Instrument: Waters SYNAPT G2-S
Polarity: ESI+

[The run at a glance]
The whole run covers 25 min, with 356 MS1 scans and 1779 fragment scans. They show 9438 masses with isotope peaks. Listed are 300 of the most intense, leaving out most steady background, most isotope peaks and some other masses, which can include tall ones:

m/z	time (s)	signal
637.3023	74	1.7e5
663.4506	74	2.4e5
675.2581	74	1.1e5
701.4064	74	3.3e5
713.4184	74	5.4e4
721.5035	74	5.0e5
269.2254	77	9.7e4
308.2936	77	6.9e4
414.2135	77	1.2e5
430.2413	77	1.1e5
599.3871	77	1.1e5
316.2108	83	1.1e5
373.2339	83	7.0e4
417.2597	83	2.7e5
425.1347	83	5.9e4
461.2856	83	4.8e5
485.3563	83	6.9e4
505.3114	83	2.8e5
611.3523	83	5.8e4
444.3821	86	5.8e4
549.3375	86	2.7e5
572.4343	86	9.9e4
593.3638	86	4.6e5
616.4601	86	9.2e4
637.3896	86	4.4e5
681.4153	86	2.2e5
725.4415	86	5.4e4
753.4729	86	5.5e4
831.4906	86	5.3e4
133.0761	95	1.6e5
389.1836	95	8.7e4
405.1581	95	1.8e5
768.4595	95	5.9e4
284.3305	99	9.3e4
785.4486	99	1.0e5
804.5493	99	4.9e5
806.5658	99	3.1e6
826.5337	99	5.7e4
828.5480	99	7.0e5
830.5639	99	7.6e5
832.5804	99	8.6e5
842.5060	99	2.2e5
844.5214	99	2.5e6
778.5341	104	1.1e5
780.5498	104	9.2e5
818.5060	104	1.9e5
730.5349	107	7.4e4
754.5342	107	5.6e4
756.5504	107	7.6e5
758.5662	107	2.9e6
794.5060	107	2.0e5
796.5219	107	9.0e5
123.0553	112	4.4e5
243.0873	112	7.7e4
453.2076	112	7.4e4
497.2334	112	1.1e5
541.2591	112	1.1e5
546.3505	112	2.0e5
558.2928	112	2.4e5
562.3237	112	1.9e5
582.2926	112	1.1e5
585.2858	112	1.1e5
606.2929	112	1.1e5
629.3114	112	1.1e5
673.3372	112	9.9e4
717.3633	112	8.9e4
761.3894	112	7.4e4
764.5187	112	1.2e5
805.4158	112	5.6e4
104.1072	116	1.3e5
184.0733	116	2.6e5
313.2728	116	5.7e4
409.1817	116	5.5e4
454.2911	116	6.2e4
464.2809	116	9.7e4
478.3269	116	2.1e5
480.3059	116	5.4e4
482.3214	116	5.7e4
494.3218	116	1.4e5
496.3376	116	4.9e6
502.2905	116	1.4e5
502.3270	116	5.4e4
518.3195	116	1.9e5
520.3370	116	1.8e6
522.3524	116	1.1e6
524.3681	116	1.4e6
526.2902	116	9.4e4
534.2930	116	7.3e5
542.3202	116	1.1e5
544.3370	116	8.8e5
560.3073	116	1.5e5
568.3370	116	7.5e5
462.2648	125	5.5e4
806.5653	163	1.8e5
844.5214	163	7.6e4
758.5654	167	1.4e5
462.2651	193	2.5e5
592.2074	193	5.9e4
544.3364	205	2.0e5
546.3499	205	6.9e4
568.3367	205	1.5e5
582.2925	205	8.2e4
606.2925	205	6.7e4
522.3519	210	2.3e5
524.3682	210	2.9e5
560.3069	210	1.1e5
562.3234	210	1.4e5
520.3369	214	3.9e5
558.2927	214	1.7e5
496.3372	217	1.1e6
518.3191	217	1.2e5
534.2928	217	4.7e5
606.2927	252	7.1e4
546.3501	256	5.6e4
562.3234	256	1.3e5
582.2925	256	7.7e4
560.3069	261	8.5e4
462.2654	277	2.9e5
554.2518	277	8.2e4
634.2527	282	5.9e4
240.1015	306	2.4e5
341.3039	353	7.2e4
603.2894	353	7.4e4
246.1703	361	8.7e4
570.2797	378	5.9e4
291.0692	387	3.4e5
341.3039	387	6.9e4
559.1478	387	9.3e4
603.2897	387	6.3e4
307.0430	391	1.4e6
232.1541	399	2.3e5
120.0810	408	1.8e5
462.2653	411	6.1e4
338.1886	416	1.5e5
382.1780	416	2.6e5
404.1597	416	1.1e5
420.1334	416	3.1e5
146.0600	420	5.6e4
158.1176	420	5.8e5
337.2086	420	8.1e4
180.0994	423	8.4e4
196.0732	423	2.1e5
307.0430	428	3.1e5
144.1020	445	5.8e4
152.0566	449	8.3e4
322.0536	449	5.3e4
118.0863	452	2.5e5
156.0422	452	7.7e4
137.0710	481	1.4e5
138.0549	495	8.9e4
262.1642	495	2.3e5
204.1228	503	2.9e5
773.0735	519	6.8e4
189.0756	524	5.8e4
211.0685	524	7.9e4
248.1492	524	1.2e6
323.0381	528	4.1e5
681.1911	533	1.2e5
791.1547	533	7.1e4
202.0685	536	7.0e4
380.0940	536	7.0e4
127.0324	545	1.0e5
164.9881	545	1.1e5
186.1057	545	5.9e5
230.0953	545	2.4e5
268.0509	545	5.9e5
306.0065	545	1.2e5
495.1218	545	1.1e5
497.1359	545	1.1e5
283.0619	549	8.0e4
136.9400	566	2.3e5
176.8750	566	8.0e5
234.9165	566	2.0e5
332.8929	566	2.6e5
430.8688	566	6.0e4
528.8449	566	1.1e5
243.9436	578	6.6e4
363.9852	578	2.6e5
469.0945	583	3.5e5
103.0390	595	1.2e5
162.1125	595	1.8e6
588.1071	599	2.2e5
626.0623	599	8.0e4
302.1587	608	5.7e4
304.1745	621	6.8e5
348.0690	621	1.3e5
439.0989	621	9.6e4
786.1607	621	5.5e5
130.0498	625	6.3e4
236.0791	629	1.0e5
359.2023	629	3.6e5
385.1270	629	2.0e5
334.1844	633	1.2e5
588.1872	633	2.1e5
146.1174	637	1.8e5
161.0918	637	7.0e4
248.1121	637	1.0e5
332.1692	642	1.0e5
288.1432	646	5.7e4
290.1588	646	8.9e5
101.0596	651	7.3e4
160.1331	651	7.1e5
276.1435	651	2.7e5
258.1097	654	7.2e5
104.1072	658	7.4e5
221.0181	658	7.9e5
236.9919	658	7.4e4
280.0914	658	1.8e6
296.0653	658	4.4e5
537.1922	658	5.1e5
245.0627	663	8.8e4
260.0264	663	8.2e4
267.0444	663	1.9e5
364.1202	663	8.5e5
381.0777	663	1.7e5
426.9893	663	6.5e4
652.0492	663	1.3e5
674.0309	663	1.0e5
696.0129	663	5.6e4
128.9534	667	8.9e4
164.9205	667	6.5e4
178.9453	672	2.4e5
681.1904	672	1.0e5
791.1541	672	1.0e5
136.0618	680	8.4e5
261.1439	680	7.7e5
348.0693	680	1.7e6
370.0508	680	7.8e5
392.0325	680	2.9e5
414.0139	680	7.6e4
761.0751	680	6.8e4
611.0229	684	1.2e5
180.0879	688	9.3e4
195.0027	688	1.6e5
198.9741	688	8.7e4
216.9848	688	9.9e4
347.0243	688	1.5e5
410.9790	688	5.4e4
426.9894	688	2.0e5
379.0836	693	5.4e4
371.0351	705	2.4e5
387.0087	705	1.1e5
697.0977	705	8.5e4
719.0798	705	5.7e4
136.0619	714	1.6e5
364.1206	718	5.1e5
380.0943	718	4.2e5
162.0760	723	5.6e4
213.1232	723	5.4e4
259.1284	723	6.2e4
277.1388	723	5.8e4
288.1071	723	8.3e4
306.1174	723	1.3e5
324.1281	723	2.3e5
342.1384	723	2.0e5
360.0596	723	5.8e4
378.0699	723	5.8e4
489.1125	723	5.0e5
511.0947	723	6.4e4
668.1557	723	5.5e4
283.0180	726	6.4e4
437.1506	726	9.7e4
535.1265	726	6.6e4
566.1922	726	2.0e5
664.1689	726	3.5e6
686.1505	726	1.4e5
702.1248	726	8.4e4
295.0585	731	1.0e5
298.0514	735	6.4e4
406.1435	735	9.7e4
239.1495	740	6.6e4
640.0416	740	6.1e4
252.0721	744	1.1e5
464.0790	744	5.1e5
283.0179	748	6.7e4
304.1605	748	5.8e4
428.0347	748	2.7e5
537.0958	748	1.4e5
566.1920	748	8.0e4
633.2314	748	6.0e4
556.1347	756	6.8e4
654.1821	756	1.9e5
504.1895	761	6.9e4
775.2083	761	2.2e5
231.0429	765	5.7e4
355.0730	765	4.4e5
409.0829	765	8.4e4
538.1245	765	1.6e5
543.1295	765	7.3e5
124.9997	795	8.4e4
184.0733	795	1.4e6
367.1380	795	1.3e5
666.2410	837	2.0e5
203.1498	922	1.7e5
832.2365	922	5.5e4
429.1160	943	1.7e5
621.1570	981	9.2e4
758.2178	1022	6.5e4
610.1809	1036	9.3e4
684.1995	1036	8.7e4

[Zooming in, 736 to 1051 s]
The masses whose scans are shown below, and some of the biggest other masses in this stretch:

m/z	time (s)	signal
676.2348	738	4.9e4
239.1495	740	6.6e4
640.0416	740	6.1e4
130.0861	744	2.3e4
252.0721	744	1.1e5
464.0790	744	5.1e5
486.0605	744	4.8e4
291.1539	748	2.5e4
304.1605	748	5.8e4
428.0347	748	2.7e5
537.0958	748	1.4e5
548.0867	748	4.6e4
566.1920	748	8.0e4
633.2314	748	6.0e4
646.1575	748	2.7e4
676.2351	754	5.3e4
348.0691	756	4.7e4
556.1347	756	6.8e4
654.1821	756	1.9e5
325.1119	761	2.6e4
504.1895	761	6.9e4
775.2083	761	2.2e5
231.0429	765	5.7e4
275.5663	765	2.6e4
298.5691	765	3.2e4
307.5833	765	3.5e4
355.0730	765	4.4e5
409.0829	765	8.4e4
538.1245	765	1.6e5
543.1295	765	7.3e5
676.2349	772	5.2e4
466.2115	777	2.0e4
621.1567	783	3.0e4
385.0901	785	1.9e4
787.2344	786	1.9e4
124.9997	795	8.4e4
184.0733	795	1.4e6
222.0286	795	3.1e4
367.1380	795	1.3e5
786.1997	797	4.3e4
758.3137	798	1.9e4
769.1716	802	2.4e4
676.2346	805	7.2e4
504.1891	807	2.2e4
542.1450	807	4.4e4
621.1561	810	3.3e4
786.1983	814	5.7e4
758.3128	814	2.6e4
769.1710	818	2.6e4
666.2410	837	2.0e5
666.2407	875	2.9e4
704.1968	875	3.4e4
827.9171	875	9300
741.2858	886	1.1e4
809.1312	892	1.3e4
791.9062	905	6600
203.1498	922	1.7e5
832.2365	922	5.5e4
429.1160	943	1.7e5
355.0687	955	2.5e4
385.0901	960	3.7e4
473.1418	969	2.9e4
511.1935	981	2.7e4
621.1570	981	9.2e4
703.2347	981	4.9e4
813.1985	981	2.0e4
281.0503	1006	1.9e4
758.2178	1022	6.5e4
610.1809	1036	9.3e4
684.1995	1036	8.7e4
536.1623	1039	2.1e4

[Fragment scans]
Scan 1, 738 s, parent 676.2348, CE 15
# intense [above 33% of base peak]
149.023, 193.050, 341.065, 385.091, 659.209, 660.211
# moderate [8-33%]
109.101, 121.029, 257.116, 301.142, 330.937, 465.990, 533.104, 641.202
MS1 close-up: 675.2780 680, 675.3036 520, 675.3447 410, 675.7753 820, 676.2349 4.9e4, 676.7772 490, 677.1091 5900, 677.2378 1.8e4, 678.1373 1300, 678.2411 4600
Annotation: Formula candidates: C29H43NO15P+, score 0.09. Fragments with one fitting formula: 109.101 C8H13+.

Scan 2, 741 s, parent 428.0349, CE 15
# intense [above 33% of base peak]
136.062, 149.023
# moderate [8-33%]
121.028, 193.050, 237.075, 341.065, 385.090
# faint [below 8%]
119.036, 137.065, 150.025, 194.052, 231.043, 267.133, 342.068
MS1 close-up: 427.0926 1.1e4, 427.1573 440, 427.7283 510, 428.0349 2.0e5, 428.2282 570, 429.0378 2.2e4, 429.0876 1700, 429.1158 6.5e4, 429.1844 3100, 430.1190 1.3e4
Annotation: Fragments: 237.075 C6H14N4O4P+, 136.062 C5H6N5+, 119.036 C5H3N4+. Ion formula C10H16N5O10P2+; adduct and structure open. Confidence 0.92. Likely class: Purine nucleotides.

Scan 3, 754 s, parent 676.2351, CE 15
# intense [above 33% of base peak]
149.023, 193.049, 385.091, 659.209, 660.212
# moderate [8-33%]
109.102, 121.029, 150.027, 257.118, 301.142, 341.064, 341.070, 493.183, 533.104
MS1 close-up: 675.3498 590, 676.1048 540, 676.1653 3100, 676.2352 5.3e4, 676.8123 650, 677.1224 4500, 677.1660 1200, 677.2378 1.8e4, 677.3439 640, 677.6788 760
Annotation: Fragments with one fitting formula: 109.102 C8H13+.

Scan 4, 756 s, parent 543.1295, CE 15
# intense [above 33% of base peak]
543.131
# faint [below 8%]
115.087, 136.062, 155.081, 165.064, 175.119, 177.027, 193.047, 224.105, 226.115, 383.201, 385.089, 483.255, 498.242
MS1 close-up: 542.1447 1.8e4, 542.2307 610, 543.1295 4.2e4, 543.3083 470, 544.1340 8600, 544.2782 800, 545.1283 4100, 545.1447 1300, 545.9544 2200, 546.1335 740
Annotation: Fragments with one fitting formula: 115.087 C5H11N2O+.

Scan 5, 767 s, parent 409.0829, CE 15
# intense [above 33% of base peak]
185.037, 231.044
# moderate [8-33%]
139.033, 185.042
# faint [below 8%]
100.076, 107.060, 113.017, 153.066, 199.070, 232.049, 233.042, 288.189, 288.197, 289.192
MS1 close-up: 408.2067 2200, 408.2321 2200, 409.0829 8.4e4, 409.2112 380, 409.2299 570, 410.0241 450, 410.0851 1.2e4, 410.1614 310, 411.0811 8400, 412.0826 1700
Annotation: Fragments with one fitting formula: 153.066 C7H9N2O2+, 107.060 C6H7N2+, 100.076 C5H10NO+.

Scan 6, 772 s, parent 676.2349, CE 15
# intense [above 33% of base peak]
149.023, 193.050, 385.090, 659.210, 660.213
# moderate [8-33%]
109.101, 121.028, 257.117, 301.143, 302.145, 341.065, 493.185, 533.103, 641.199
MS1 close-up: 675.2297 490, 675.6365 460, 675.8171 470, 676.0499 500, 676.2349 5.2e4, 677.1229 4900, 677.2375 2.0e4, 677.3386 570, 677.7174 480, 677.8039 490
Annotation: Mass differences fit NH3 to 659.210, H2O + NH3 to 641.199. Fragments with one fitting formula: 109.101 C8H13+.

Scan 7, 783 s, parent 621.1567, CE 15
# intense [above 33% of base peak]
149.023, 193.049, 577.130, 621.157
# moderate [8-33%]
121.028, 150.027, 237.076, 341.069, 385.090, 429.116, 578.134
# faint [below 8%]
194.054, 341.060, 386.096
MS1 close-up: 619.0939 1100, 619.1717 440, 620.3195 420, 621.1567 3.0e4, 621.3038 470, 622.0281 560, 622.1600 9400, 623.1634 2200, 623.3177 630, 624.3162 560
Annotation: Assigned ions: 429.116 C22H21O9+, 385.090 C20H17O8+, 237.076 C12H13O5+. Tentatively O=C1OCCOCCOC(=O)c2ccc(cc2)C(=O)OCCOC(=O)c2ccc(cc2)C(=O)OCCOC(=O)c2ccc1cc2 (C32H28O13, [M+H]+). Confidence 0.56.
Possible structures for C32H28O13 [M+H]+ (probability): O=C1OCCOCCOC(=O)c2ccc(cc2)C(=O)OCCOC(=O)c2ccc(cc2)C(=O)OCCOC(=O)c2ccc1cc2 (0.56); other (0.44)

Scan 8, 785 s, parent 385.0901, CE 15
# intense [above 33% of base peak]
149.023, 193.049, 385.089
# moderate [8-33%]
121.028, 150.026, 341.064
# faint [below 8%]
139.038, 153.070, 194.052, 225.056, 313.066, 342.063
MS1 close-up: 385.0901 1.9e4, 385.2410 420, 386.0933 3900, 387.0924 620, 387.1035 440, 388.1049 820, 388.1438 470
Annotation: Ion formula C20H17O8+; adduct and structure open. Confidence 0.94.

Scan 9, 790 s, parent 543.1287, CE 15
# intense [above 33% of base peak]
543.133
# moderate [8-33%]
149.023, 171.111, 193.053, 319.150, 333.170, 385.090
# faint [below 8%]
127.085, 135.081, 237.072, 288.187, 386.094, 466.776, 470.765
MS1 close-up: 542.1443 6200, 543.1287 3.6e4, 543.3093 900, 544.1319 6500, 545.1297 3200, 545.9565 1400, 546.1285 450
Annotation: Fragments with one fitting formula: 135.081 C9H11O+.

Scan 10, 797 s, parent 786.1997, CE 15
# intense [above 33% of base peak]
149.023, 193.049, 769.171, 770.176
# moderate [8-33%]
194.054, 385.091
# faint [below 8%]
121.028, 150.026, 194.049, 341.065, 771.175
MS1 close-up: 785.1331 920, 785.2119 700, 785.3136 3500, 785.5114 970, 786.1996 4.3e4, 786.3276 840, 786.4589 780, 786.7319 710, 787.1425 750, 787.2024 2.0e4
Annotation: Ion formula probably C40H36NO16+. This ion alone may not settle the call. Confidence 0.69.

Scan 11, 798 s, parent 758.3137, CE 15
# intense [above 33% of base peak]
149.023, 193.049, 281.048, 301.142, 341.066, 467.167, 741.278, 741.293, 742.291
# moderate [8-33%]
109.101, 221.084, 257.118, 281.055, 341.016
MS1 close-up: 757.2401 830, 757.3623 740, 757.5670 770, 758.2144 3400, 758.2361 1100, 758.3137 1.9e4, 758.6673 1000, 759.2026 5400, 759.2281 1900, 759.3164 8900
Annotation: Fragments with one fitting formula: 109.101 C8H13+.

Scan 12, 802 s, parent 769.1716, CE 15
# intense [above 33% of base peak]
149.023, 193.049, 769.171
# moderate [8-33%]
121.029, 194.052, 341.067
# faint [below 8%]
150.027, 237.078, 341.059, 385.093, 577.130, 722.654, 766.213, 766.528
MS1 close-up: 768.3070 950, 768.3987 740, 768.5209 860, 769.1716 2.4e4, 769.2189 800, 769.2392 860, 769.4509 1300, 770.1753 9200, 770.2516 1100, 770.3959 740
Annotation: Tentatively O=C1OCCOC(=O)c2ccc(cc2)C(=O)OCCOC(=O)c2ccc(cc2)C(=O)OCCOC(=O)c2ccc(cc2)C(=O)OCCOC(=O)c2ccc1cc2 (C40H32O16, [M+H]+). Confidence 0.53.
Possible structures for C40H32O16 [M+H]+ (probability): O=C1OCCOC(=O)c2ccc(cc2)C(=O)OCCOC(=O)c2ccc(cc2)C(=O)OCCOC(=O)c2ccc(cc2)C(=O)OCCOC(=O)c2ccc1cc2 (0.53); other (0.47)

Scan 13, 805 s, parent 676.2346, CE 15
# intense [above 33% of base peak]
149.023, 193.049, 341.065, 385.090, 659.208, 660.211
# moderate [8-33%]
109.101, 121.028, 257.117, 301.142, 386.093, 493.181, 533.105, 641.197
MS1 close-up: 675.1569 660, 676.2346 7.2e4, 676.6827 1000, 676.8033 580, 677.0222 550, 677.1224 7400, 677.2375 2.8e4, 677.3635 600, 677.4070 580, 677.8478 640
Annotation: Formula candidates: C31H38N3O14+, score 0.11. Fragments with one fitting formula: 109.101 C8H13+.

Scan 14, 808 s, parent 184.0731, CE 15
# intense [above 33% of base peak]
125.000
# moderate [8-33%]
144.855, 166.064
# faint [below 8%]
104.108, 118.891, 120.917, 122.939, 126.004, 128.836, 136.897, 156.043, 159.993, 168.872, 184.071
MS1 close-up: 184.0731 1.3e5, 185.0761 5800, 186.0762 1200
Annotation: Ion formula probably C5H15NO4P+. Confidence 0.66.
Possible structures for C5H14NO4P [M+H]+ (probability): Phosphocholine, C[N+](C)(C)CCOP(=O)([O-])O (0.10); other (0.90)

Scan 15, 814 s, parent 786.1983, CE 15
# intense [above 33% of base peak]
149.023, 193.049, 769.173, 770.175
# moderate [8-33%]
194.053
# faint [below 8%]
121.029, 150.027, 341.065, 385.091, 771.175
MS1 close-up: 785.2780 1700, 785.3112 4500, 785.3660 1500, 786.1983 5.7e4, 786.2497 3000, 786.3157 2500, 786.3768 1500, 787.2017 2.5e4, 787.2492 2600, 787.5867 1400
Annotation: Peaks explained: 769.173 C40H33O16+, 385.091 C20H17O8+, 341.065 C18H13O7+. Tentatively O=C1OCCOC(=O)c2ccc(cc2)C(=O)OCCOC(=O)c2ccc(cc2)C(=O)OCCOC(=O)c2ccc(cc2)C(=O)OCCOC(=O)c2ccc1cc2 (C40H32O16, [M+NH4]+). Confidence 0.53.
Possible structures for C40H32O16 [M+NH4]+ (probability): O=C1OCCOC(=O)c2ccc(cc2)C(=O)OCCOC(=O)c2ccc(cc2)C(=O)OCCOC(=O)c2ccc(cc2)C(=O)OCCOC(=O)c2ccc1cc2 (0.53); other (0.47)

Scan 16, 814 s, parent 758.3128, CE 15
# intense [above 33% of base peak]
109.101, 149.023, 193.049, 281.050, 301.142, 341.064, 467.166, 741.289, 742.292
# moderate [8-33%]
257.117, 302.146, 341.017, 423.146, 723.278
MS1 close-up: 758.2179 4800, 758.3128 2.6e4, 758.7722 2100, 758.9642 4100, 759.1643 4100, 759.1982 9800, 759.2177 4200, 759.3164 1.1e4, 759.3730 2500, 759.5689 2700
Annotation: Mass differences fit NH3 to 741.289. Fragments with one fitting formula: 109.101 C8H13+. The spectrum may be mixed.

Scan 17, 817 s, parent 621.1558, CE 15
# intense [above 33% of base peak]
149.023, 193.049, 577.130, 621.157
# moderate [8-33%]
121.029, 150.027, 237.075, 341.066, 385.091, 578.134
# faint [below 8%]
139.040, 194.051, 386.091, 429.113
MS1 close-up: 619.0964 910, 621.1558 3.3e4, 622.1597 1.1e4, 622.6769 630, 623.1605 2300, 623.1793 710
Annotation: Fragment formulas: 429.113 C29H17O4+, 385.091 C20H17O8+, 341.066 C18H13O7+, 237.075 C12H13O5+, 139.040 C7H7O3+. Tentatively O=C1OCCOCCOC(=O)c2ccc(cc2)C(=O)OCCOC(=O)c2ccc(cc2)C(=O)OCCOC(=O)c2ccc1cc2 (C32H28O13, [M+H]+). Confidence 0.57.
Possible structures for C32H28O13 [M+H]+ (probability): O=C1OCCOCCOC(=O)c2ccc(cc2)C(=O)OCCOC(=O)c2ccc(cc2)C(=O)OCCOC(=O)c2ccc1cc2 (0.57); other (0.43)

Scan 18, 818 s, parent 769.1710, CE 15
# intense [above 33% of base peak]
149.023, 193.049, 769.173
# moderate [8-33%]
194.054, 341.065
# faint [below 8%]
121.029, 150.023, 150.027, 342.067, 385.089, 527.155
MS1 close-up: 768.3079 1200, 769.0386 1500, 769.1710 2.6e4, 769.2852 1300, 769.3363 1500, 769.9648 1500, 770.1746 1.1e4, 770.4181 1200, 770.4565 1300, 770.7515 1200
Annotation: Tentatively O=C1OCCOC(=O)c2ccc(cc2)C(=O)OCCOC(=O)c2ccc(cc2)C(=O)OCCOC(=O)c2ccc(cc2)C(=O)OCCOC(=O)c2ccc1cc2 (C40H32O16, [M+H]+). Confidence 0.54. The spectrum may be mixed.
Possible structures for C40H32O16 [M+H]+ (probability): O=C1OCCOC(=O)c2ccc(cc2)C(=O)OCCOC(=O)c2ccc(cc2)C(=O)OCCOC(=O)c2ccc(cc2)C(=O)OCCOC(=O)c2ccc1cc2 (0.54); other (0.46)

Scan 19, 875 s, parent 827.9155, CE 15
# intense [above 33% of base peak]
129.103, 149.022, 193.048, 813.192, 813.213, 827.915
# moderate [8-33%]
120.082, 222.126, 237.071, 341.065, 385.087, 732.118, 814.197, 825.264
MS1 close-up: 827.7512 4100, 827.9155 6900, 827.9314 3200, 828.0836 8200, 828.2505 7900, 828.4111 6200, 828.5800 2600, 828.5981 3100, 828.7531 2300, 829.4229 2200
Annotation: Likely multiply charged ion. This ion alone may not settle the call. Confidence 0.90. The spectrum may be mixed.

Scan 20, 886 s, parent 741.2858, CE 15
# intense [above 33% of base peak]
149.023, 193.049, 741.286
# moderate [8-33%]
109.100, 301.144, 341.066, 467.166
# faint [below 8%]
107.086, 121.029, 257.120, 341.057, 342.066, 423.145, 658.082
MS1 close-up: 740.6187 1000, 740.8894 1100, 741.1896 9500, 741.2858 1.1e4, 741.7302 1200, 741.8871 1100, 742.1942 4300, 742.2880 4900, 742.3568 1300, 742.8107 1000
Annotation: Fragments with one fitting formula: 109.100 C8H13+, 107.086 C8H11+. The spectrum may be mixed.

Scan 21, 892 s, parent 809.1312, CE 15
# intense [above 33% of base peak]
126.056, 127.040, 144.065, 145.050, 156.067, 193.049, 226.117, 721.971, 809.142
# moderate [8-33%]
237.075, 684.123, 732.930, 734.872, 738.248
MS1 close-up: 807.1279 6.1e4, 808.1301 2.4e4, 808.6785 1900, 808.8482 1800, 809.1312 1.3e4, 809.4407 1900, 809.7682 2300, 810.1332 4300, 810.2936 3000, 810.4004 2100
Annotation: Fragments with one fitting formula: 144.065 C6H10NO3+. The spectrum may be mixed.

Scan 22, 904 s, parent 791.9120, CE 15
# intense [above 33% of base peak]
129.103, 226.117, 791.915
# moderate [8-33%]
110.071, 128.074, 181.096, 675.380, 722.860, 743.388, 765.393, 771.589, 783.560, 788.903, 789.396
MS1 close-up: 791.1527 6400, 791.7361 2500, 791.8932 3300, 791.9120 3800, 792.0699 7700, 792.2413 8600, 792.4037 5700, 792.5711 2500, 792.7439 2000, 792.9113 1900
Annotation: Fragments with one fitting formula: 129.103 C6H13N2O+, 110.071 C5H8N3+. Often a marker: 110.071 (histidine immonium); isomers are possible. The spectrum may be mixed.

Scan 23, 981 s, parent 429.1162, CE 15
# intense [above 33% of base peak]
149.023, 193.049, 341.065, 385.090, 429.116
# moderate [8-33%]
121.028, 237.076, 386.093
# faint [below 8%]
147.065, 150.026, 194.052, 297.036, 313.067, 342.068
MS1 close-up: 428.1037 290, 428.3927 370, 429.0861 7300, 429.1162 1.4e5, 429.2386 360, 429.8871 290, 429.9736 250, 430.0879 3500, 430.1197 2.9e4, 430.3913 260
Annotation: Likely formula C22H20O9 ([M+H]+, ion C22H21O9+). Confidence 0.95. Likely class: Carboxylic acids and derivatives.

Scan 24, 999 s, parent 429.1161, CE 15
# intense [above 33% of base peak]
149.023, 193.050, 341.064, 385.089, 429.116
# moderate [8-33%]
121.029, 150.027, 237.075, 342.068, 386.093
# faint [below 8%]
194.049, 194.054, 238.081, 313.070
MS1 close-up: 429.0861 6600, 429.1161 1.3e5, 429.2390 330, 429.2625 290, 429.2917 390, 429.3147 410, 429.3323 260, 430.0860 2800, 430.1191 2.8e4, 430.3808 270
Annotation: Assigned ions: 341.064 C18H13O7+, 237.075 C12H13O5+. Likely formula C22H20O9 ([M+H]+, ion C22H21O9+). Confidence 0.95. Likely class: Carboxylic acids and derivatives.

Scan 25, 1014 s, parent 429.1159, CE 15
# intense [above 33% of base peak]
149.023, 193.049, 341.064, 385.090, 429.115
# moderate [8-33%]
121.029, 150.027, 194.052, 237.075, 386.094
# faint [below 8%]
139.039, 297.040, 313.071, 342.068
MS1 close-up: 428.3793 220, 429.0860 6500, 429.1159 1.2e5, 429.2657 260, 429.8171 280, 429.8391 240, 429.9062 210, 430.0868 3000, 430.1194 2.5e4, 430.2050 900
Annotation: Likely formula C22H20O9 ([M+H]+, ion C22H21O9+). Confidence 0.95. Likely class: Carboxylic acids and derivatives.

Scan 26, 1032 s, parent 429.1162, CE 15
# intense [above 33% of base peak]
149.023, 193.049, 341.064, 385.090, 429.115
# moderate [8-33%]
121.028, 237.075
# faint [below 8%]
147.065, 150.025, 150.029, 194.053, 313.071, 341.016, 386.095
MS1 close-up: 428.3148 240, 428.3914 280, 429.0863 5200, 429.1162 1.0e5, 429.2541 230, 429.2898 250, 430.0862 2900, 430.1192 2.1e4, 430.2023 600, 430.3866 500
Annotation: Assigned product ions: 385.090 C20H17O8+, 341.064 C18H13O7+, 313.071 C17H13O6+, 237.075 C12H13O5+. Likely formula C22H20O9 ([M+H]+, ion C22H21O9+). Confidence 0.95. Likely class: Carboxylic acids and derivatives.

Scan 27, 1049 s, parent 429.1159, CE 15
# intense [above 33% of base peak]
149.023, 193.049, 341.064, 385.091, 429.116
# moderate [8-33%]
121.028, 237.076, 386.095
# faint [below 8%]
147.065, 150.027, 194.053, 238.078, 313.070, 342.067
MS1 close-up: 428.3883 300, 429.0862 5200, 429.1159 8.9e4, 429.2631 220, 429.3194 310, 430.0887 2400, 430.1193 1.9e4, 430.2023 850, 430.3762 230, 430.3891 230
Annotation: Peaks explained: 385.091 C20H17O8+, 341.064 C18H13O7+, 313.070 C17H13O6+, 237.076 C12H13O5+. Likely formula C22H20O9 ([M+H]+, ion C22H21O9+). Confidence 0.95. Likely class: Carboxylic acids and derivatives.

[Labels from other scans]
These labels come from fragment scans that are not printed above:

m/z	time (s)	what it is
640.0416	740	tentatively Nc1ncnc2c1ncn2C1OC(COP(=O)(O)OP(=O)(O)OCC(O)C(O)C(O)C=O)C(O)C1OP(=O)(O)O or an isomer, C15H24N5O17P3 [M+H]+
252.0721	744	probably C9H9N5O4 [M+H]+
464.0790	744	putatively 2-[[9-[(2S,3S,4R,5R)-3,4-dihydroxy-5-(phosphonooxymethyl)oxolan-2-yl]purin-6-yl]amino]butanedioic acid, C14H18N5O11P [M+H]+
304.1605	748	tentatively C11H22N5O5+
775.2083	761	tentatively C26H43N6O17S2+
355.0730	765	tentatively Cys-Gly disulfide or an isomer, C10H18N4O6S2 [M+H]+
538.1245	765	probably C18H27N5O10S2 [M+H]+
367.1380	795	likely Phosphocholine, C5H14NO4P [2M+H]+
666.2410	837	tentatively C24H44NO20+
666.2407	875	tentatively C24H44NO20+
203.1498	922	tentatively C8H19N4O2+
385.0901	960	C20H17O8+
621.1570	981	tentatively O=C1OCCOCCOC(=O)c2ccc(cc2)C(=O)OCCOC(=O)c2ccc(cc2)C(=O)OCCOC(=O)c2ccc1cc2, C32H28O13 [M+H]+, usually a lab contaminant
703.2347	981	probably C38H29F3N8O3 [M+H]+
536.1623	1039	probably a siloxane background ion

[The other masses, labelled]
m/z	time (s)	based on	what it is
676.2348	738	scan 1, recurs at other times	unknown (perhaps background, or a peak's tail)
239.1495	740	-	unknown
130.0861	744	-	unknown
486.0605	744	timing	probably [M+Na]+ of the molecule that gives 464.0790 (C14H18N5O11P)
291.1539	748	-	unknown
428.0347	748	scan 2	C10H16N5O10P2+
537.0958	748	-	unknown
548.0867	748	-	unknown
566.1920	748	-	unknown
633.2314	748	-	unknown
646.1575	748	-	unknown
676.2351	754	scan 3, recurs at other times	unknown (perhaps background, or a peak's tail)
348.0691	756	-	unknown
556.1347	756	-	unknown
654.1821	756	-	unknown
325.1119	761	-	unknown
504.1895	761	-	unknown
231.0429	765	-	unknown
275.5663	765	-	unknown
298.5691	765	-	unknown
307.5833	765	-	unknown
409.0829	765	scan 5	unknown
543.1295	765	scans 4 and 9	unknown
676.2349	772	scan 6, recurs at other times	unknown (perhaps background, or a peak's tail)
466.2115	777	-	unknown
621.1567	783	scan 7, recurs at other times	tentatively O=C1OCCOCCOC(=O)c2ccc(cc2)C(=O)OCCOC(=O)c2ccc(cc2)C(=O)OCCOC(=O)c2ccc1cc2, C32H28O13 [M+H]+, usually a lab contaminant (perhaps background, or a peak's tail)
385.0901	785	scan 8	C20H17O8+
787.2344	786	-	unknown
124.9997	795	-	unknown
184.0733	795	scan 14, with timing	probably [M+H]+ of the molecule that gives 367.1380 (likely Phosphocholine)
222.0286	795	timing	probably [M+K]+ of the molecule that gives 367.1380 (likely Phosphocholine)
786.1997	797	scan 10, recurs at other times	tentatively C40H36NO16+ (perhaps background, or a peak's tail)
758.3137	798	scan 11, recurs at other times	unknown (perhaps background, or a peak's tail)
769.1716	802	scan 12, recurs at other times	tentatively O=C1OCCOC(=O)c2ccc(cc2)C(=O)OCCOC(=O)c2ccc(cc2)C(=O)OCCOC(=O)c2ccc(cc2)C(=O)OCCOC(=O)c2ccc1cc2, C40H32O16 [M+H]+, usually a lab contaminant (perhaps background, or a peak's tail)
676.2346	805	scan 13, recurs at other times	unknown (perhaps background, or a peak's tail)
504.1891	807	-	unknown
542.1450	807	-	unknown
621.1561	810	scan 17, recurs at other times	tentatively O=C1OCCOCCOC(=O)c2ccc(cc2)C(=O)OCCOC(=O)c2ccc(cc2)C(=O)OCCOC(=O)c2ccc1cc2, C32H28O13 [M+H]+, usually a lab contaminant (perhaps background, or a peak's tail)
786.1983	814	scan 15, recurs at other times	tentatively O=C1OCCOC(=O)c2ccc(cc2)C(=O)OCCOC(=O)c2ccc(cc2)C(=O)OCCOC(=O)c2ccc(cc2)C(=O)OCCOC(=O)c2ccc1cc2, C40H32O16 [M+NH4]+, usually a lab contaminant (perhaps background, or a peak's tail)
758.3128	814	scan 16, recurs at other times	unknown (perhaps background, or a peak's tail)
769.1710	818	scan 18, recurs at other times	tentatively O=C1OCCOC(=O)c2ccc(cc2)C(=O)OCCOC(=O)c2ccc(cc2)C(=O)OCCOC(=O)c2ccc(cc2)C(=O)OCCOC(=O)c2ccc1cc2, C40H32O16 [M+H]+ (the spectrum may be mixed), usually a lab contaminant (perhaps background, or a peak's tail)
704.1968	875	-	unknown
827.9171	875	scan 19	probably a multiply charged ion
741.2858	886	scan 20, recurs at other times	unknown (perhaps background, or a peak's tail)
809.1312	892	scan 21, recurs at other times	unknown (perhaps background, or a peak's tail)
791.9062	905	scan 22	unknown
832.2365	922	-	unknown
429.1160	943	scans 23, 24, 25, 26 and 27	probably C22H20O9 [M+H]+
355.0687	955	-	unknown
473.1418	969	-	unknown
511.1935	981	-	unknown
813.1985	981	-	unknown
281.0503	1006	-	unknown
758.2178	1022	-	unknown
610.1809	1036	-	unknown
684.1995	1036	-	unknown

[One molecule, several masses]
- At 744 s, 2 masses probably come from one molecule, putatively 2-[[9-[(2S,3S,4R,5R)-3,4-dihydroxy-5-(phosphonooxymethyl)oxolan-2-yl]purin-6-yl]amino]butanedioic acid (C14H18N5O11P): 464.0790 [M+H]+ and 486.0605 [M+Na]+.
- At 795 s, 3 masses probably come from one molecule, likely Phosphocholine (C5H14NO4P): 367.1380 [2M+H]+, 184.0733 [M+H]+ and 222.0286 [M+K]+.